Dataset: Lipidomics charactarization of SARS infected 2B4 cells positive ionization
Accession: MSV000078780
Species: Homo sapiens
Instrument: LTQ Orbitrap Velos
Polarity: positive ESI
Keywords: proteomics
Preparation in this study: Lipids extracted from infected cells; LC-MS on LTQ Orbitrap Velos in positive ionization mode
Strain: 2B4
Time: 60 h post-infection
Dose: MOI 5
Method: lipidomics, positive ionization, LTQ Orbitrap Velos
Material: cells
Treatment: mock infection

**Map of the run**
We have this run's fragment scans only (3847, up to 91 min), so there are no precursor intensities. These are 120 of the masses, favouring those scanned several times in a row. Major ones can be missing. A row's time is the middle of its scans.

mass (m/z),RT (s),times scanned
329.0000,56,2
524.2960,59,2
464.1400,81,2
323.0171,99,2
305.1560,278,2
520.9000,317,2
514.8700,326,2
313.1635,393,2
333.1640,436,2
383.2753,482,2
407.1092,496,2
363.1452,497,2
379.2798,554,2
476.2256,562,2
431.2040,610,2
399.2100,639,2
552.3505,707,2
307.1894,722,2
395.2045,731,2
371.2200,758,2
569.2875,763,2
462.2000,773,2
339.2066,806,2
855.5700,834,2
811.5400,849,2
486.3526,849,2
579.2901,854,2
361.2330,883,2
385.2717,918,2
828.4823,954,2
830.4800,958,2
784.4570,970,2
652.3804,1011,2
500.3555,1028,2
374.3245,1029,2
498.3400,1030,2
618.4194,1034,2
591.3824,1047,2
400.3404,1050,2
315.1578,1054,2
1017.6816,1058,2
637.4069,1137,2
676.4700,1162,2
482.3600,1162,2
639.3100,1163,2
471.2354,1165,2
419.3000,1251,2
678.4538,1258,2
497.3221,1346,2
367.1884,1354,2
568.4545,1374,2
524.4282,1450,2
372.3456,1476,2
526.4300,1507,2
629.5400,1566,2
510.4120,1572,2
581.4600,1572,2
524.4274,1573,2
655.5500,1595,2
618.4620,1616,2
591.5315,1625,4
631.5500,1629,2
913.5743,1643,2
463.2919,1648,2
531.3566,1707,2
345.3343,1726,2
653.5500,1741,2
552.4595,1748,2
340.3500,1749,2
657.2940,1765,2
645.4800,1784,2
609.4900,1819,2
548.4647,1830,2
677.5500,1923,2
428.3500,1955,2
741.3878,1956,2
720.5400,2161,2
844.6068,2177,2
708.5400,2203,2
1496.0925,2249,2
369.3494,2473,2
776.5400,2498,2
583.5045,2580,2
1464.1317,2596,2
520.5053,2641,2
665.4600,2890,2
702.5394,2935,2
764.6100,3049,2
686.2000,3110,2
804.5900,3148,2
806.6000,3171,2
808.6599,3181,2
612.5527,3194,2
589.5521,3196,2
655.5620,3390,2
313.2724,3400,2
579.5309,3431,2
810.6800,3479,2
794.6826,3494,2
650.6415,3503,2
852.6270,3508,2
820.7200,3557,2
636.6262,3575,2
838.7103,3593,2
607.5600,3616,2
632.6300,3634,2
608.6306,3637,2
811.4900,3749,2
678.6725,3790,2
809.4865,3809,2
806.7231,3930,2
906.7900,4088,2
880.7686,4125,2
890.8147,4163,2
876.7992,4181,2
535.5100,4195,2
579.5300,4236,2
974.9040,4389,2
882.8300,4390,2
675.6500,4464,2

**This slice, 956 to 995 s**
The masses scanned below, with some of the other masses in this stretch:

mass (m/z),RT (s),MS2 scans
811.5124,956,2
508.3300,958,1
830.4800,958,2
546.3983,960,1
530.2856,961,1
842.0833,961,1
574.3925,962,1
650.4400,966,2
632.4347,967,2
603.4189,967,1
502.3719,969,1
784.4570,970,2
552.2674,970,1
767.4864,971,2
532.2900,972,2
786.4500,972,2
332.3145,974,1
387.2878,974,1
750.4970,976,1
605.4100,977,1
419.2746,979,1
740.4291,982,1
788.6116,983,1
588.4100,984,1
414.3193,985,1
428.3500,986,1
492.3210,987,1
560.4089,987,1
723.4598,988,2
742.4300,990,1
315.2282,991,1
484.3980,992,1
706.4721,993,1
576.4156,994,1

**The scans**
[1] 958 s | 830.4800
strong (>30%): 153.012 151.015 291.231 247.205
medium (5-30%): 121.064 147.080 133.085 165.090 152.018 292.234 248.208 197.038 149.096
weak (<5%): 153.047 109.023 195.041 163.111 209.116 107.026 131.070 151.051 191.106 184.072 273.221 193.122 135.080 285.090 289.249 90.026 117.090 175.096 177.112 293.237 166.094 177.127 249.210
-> Low-mass fragments fit 149.096 C10H13O+, 133.085 C6H13O3+, 121.064 C8H9O+.

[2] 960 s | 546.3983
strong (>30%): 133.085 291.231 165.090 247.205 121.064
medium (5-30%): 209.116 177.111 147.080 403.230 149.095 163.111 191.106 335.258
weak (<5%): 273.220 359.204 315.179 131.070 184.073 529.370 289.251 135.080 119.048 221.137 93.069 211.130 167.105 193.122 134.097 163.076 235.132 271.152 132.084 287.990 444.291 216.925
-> [M+NH4]+ of C29H52O8; a weak lead is CCCCCCCCCc1ccc(OCCOCCOCCOCCOCCOCCOCCO)cc1 or something close to it.
Peak formulas, by exact mass:
121.064 = C8H9O+
147.080 = C10H11O+
149.095 = C10H13O+
163.111 = C11H15O+
165.090 = C10H13O2+
191.106 = C12H15O2+
209.116 = C12H17O3+
247.205 = C17H27O+
273.220 = C19H29O+
291.231 = C19H31O2+
359.204 = C18H31O7+
403.230 = C20H35O8+
Ranked candidates for C29H52O8 [M+NH4]+:
CCCCCCCCCc1ccc(OCCOCCOCCOCCOCCOCCOCCO)cc1: 17%
CCCCCCC(C)(C)c1ccc(OCCOCCOCCOCCOCCOCCOCCO)cc1: 17%
not listed: 66%

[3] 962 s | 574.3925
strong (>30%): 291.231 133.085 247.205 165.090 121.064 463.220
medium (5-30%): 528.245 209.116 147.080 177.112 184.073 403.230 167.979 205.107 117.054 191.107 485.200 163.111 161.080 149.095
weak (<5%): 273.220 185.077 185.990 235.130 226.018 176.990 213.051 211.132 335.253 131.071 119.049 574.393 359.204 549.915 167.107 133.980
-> [M+NH4]+ of C30H52O9; best candidate, uncertain: CCCCCCCCCc1ccc(OCCOCCOCCOCCOCCOCCOCCC(=O)O)cc1.
Peak formulas, by exact mass:
117.054 = C5H9O3+
121.064 = C8H9O+
133.085 = C6H13O3+
147.080 = C10H11O+
149.095 = C10H13O+
161.080 = C7H13O4+
163.111 = C11H15O+
165.090 = C10H13O2+
177.112 = C8H17O4+
191.107 = C12H15O2+
205.107 = C9H17O5+
209.116 = C12H17O3+
247.205 = C17H27O+
273.220 = C19H29O+
291.231 = C19H31O2+
403.230 = C20H35O8+
574.393 = C30H56NO9+ precursor
Ranked candidates for C30H52O9 [M+NH4]+:
CCCCCCCCCc1ccc(OCCOCCOCCOCCOCCOCCOCCC(=O)O)cc1: 56%
CCCCCCCCCc1ccc(OCCOCCOCCOCCOCCOCCOCC(=O)OC)cc1: 4%
not listed: 40%

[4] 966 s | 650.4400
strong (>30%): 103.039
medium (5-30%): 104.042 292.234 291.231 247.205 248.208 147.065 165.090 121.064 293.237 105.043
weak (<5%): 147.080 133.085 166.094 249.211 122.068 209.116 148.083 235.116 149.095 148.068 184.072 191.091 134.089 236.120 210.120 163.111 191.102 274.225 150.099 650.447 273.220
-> Tentative composition C40H60NO6+. A better scan would help confirm this.
Peak formulas, by exact mass:
103.039 = C4H7O3+
121.064 = C8H9O+
147.065 = C6H11O4+
147.080 = C10H11O+
165.090 = C10H13O2+
247.205 = C17H27O+
291.231 = C19H31O2+

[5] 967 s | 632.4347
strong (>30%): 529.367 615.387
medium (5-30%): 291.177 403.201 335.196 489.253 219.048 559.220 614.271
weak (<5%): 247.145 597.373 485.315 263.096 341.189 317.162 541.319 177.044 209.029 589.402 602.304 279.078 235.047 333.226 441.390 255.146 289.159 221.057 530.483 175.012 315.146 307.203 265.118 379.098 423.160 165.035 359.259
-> Tentative composition C33H62NO10+. A better scan would help confirm this. Much of the strong signal is not assigned to this ion.

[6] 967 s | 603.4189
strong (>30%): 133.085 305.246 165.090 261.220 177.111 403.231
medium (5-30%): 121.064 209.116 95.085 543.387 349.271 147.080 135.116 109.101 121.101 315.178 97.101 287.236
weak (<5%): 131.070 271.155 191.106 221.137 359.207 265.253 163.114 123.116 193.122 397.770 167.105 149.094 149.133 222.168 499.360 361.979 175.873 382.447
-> Low-mass fragments fit 135.116 C10H15+, 133.085 C6H13O3+, 121.101 C9H13+, 121.064 C8H9O+, 109.101 C8H13+, 97.101 C7H13+, 95.085 C7H11+. Commonly read as 133.085 (polyethylene glycol unit), though other structures fit. Tentative formulas, best first: C31H59N2O9+, score 0.48.

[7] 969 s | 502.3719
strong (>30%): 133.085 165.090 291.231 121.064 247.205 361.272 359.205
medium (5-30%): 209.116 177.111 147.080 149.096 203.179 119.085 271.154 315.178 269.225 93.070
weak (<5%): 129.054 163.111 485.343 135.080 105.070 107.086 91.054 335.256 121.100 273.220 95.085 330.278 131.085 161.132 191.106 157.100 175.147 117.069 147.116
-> [M+NH4]+ of C27H48O7; a weak lead is CCCCCCCCCc1ccc(OCCOCCOCCOCCOCCOCCO)cc1 or something close to it.
Peak formulas, by exact mass:
93.070 = C7H9+
119.085 = C9H11+
121.064 = C8H9O+
129.054 = C6H9O3+
135.080 = C9H11O+
147.080 = C10H11O+
149.096 = C10H13O+
163.111 = C11H15O+
165.090 = C10H13O2+
203.179 = C15H23+
209.116 = C12H17O3+
247.205 = C17H27O+
269.225 = C20H29+
271.154 = C14H23O5+
315.178 = C16H27O6+
359.205 = C18H31O7+
Ranked candidates for C27H48O7 [M+NH4]+:
CCCCCCCCCc1ccc(OCCOCCOCCOCCOCCOCCO)cc1: 37%
CCCCCCC(C)(C)c1ccc(OCCOCCOCCOCCOCCOCCO)cc1: 29%
CCC(C)CCC(CC)c1ccc(OCCOCCOCCOCCOCCOCCO)cc1: 4%
not listed: 30%

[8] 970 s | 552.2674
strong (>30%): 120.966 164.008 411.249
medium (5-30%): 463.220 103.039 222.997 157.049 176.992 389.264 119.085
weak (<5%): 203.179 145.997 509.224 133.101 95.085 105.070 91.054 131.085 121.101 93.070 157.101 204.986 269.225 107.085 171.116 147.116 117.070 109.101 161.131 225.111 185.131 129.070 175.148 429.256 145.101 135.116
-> C26H44NNaO8P+; most likely C26H44NO8P as [M+Na]+. No structure assigned.
Peak formulas, by exact mass:
103.039 = C4H7O3+
119.085 = C9H11+
133.101 = C10H13+
145.997 = C2H6NNaO3P+
157.049 = C7H9O4+
164.008 = C2H8NNaO4P+
176.992 = C3H7NaO5P+
203.179 = C15H23+
222.997 = C4H9NaO7P+
389.264 = C22H38NaO4+
411.249 = C24H36NaO4+
509.224 = C24H39NaO8P+
Ranked candidates for C26H44NO8P [M+Na]+:
CCCCCC=CCC=CCC=CCC=CCCCC(=O)OC(COC=O)COP(=O)(O)OCCN (in silico): 14%
CCCCCC=CCC=CCC=CCC=CCCCC(=O)OCC(COP(=O)(O)OCCN)OC=O (in silico): 6%
not listed: 80%

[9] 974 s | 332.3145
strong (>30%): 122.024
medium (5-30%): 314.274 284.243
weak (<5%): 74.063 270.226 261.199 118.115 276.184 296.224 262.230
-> Composition C19H42NO3+; not identified further. A better scan would help confirm this.

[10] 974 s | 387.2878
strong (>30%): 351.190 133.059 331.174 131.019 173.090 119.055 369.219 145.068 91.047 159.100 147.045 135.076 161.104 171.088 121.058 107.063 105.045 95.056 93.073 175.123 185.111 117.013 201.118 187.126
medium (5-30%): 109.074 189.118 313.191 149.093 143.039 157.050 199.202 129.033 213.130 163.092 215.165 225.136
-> Composition C25H39O3+; not identified further. A better scan would help confirm this. Much of the strong signal is not assigned to this ion.

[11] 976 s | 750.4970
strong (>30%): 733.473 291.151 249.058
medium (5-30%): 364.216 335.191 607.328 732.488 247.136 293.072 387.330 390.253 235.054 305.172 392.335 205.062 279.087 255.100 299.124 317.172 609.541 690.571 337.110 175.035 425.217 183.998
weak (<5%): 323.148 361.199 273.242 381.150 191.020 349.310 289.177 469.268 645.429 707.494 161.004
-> Composition C38H72NO13+; not identified further. A better scan would help confirm this.
Peak formulas, by exact mass:
255.100 = C16H15O3+
273.242 = C16H33O3+
293.072 = C10H15NO9+•
317.172 = C19H25O4+
323.148 = C17H23O6+
349.310 = C23H41O2+
361.199 = C21H29O5+
364.216 = C28H28+•
390.253 = C27H34O2+•
392.335 = C21H46NO5+
607.328 = C29H51O13+
732.488 = C38H70NO12+
733.473 = C38H69O13+

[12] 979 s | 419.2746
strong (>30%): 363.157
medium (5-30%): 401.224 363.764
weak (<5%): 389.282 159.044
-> Composition C23H40NaO5+; not identified further. Another ion of the same compound would help confirm this. Much of the strong signal is not assigned to this ion.

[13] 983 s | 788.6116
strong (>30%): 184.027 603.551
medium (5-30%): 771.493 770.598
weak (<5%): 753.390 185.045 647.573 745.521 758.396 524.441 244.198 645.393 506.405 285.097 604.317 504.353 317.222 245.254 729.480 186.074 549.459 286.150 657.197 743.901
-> Tentative composition C44H87NO8P+. A better scan would help confirm this.

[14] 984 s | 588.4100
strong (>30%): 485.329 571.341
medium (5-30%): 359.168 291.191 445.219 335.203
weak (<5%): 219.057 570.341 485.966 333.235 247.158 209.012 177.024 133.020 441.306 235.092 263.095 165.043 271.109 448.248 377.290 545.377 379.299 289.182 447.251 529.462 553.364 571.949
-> Tentative composition C31H58NO9+. A better scan would help confirm this.

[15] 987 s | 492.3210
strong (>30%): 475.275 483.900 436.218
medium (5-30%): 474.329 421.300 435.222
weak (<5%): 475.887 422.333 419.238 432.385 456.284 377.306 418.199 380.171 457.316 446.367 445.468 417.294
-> Tentative composition C28H47NO4P+. Another ion of the same compound would help confirm this. Much of the strong signal is not assigned to this ion.

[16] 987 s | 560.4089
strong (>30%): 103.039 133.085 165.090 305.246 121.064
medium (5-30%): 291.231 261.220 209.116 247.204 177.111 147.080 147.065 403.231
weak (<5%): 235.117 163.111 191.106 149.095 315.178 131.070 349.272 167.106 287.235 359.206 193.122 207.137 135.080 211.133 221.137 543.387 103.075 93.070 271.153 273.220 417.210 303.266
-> Tentative composition C30H58NO8+.
Peak formulas, by exact mass:
103.039 = C4H7O3+
121.064 = C8H9O+
147.065 = C6H11O4+
147.080 = C10H11O+
165.090 = C10H13O2+
209.116 = C12H17O3+
247.204 = C17H27O+
261.220 = C18H29O+
291.231 = C19H31O2+
305.246 = C20H33O2+
403.231 = C20H35O8+
Ranked candidates for C30H54O8 [M+NH4]+:
CCCCCCCCCCc1ccc(OCCOCCOCCOCCOCCOCCOCCO)cc1 (in silico): 7%
CCCCCCCC(C)(C)c1ccc(OCCOCCOCCOCCOCCOCCOCCO)cc1 (in silico): 3%
not listed: 90%

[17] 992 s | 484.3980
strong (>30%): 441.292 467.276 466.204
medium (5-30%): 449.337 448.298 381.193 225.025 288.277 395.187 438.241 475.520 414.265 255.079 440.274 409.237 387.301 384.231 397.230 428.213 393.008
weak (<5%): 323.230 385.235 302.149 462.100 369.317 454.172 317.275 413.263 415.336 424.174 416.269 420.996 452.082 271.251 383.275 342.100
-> Tentative composition C28H54NO5+. A better scan would help confirm this. Much of the strong signal is not assigned to this ion.

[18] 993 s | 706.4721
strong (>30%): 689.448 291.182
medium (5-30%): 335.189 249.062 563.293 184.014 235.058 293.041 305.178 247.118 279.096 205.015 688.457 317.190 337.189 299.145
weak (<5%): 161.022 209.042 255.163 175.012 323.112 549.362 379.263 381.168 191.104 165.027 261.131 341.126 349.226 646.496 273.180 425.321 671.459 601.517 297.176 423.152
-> Tentative composition C36H68NO12+. A better scan would help confirm this.

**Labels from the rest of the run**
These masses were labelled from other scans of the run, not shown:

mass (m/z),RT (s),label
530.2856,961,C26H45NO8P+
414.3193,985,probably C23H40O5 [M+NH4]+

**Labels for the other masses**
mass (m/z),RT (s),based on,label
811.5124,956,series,"likely a PEG-type polymer or detergent, one of a series 44.026 Da apart in neutral mass"
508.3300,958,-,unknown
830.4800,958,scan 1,unknown
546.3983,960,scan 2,"tentatively CCCCCCCCCc1ccc(OCCOCCOCCOCCOCCOCCOCCO)cc1 or an isomer, C29H52O8 [M+NH4]+, usually a lab contaminant"
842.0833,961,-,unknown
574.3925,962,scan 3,"tentatively CCCCCCCCCc1ccc(OCCOCCOCCOCCOCCOCCOCCC(=O)O)cc1, C30H52O9 [M+NH4]+, usually a lab contaminant"
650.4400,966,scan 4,tentatively C40H60NO6+
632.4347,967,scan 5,tentatively C33H62NO10+ (the spectrum may be mixed)
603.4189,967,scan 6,unknown
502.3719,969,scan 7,"tentatively CCCCCCCCCc1ccc(OCCOCCOCCOCCOCCOCCO)cc1 or an isomer, C27H48O7 [M+NH4]+, usually a lab contaminant"
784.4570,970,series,"likely a PEG-type polymer or detergent, one of a series 44.026 Da apart in neutral mass"
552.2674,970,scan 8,probably C26H44NO8P [M+Na]+
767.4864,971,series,"likely a PEG-type polymer or detergent, one of a series 44.026 Da apart in neutral mass"
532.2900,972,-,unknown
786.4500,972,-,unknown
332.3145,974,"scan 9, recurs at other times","probably C19H42NO3+ (perhaps background, or a peak's tail)"
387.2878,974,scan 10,probably C25H39O3+ (the spectrum may be mixed)
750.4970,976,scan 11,probably C38H72NO13+
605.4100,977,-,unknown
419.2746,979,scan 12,probably C23H40NaO5+ (the spectrum may be mixed)
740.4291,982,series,"likely a PEG-type polymer or detergent, one of a series 44.026 Da apart in neutral mass"
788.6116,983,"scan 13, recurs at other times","tentatively C44H87NO8P+ (perhaps background, or a peak's tail)"
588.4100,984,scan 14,tentatively C31H58NO9+
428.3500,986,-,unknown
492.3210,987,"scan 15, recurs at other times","tentatively C28H47NO4P+ (the spectrum may be mixed) (perhaps background, or a peak's tail)"
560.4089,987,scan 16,tentatively C30H58NO8+
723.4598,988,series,"likely a PEG-type polymer or detergent, one of a series 44.026 Da apart in neutral mass"
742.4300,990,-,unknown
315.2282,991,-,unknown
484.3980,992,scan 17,tentatively C28H54NO5+ (the spectrum may be mixed)
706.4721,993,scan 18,tentatively C36H68NO12+
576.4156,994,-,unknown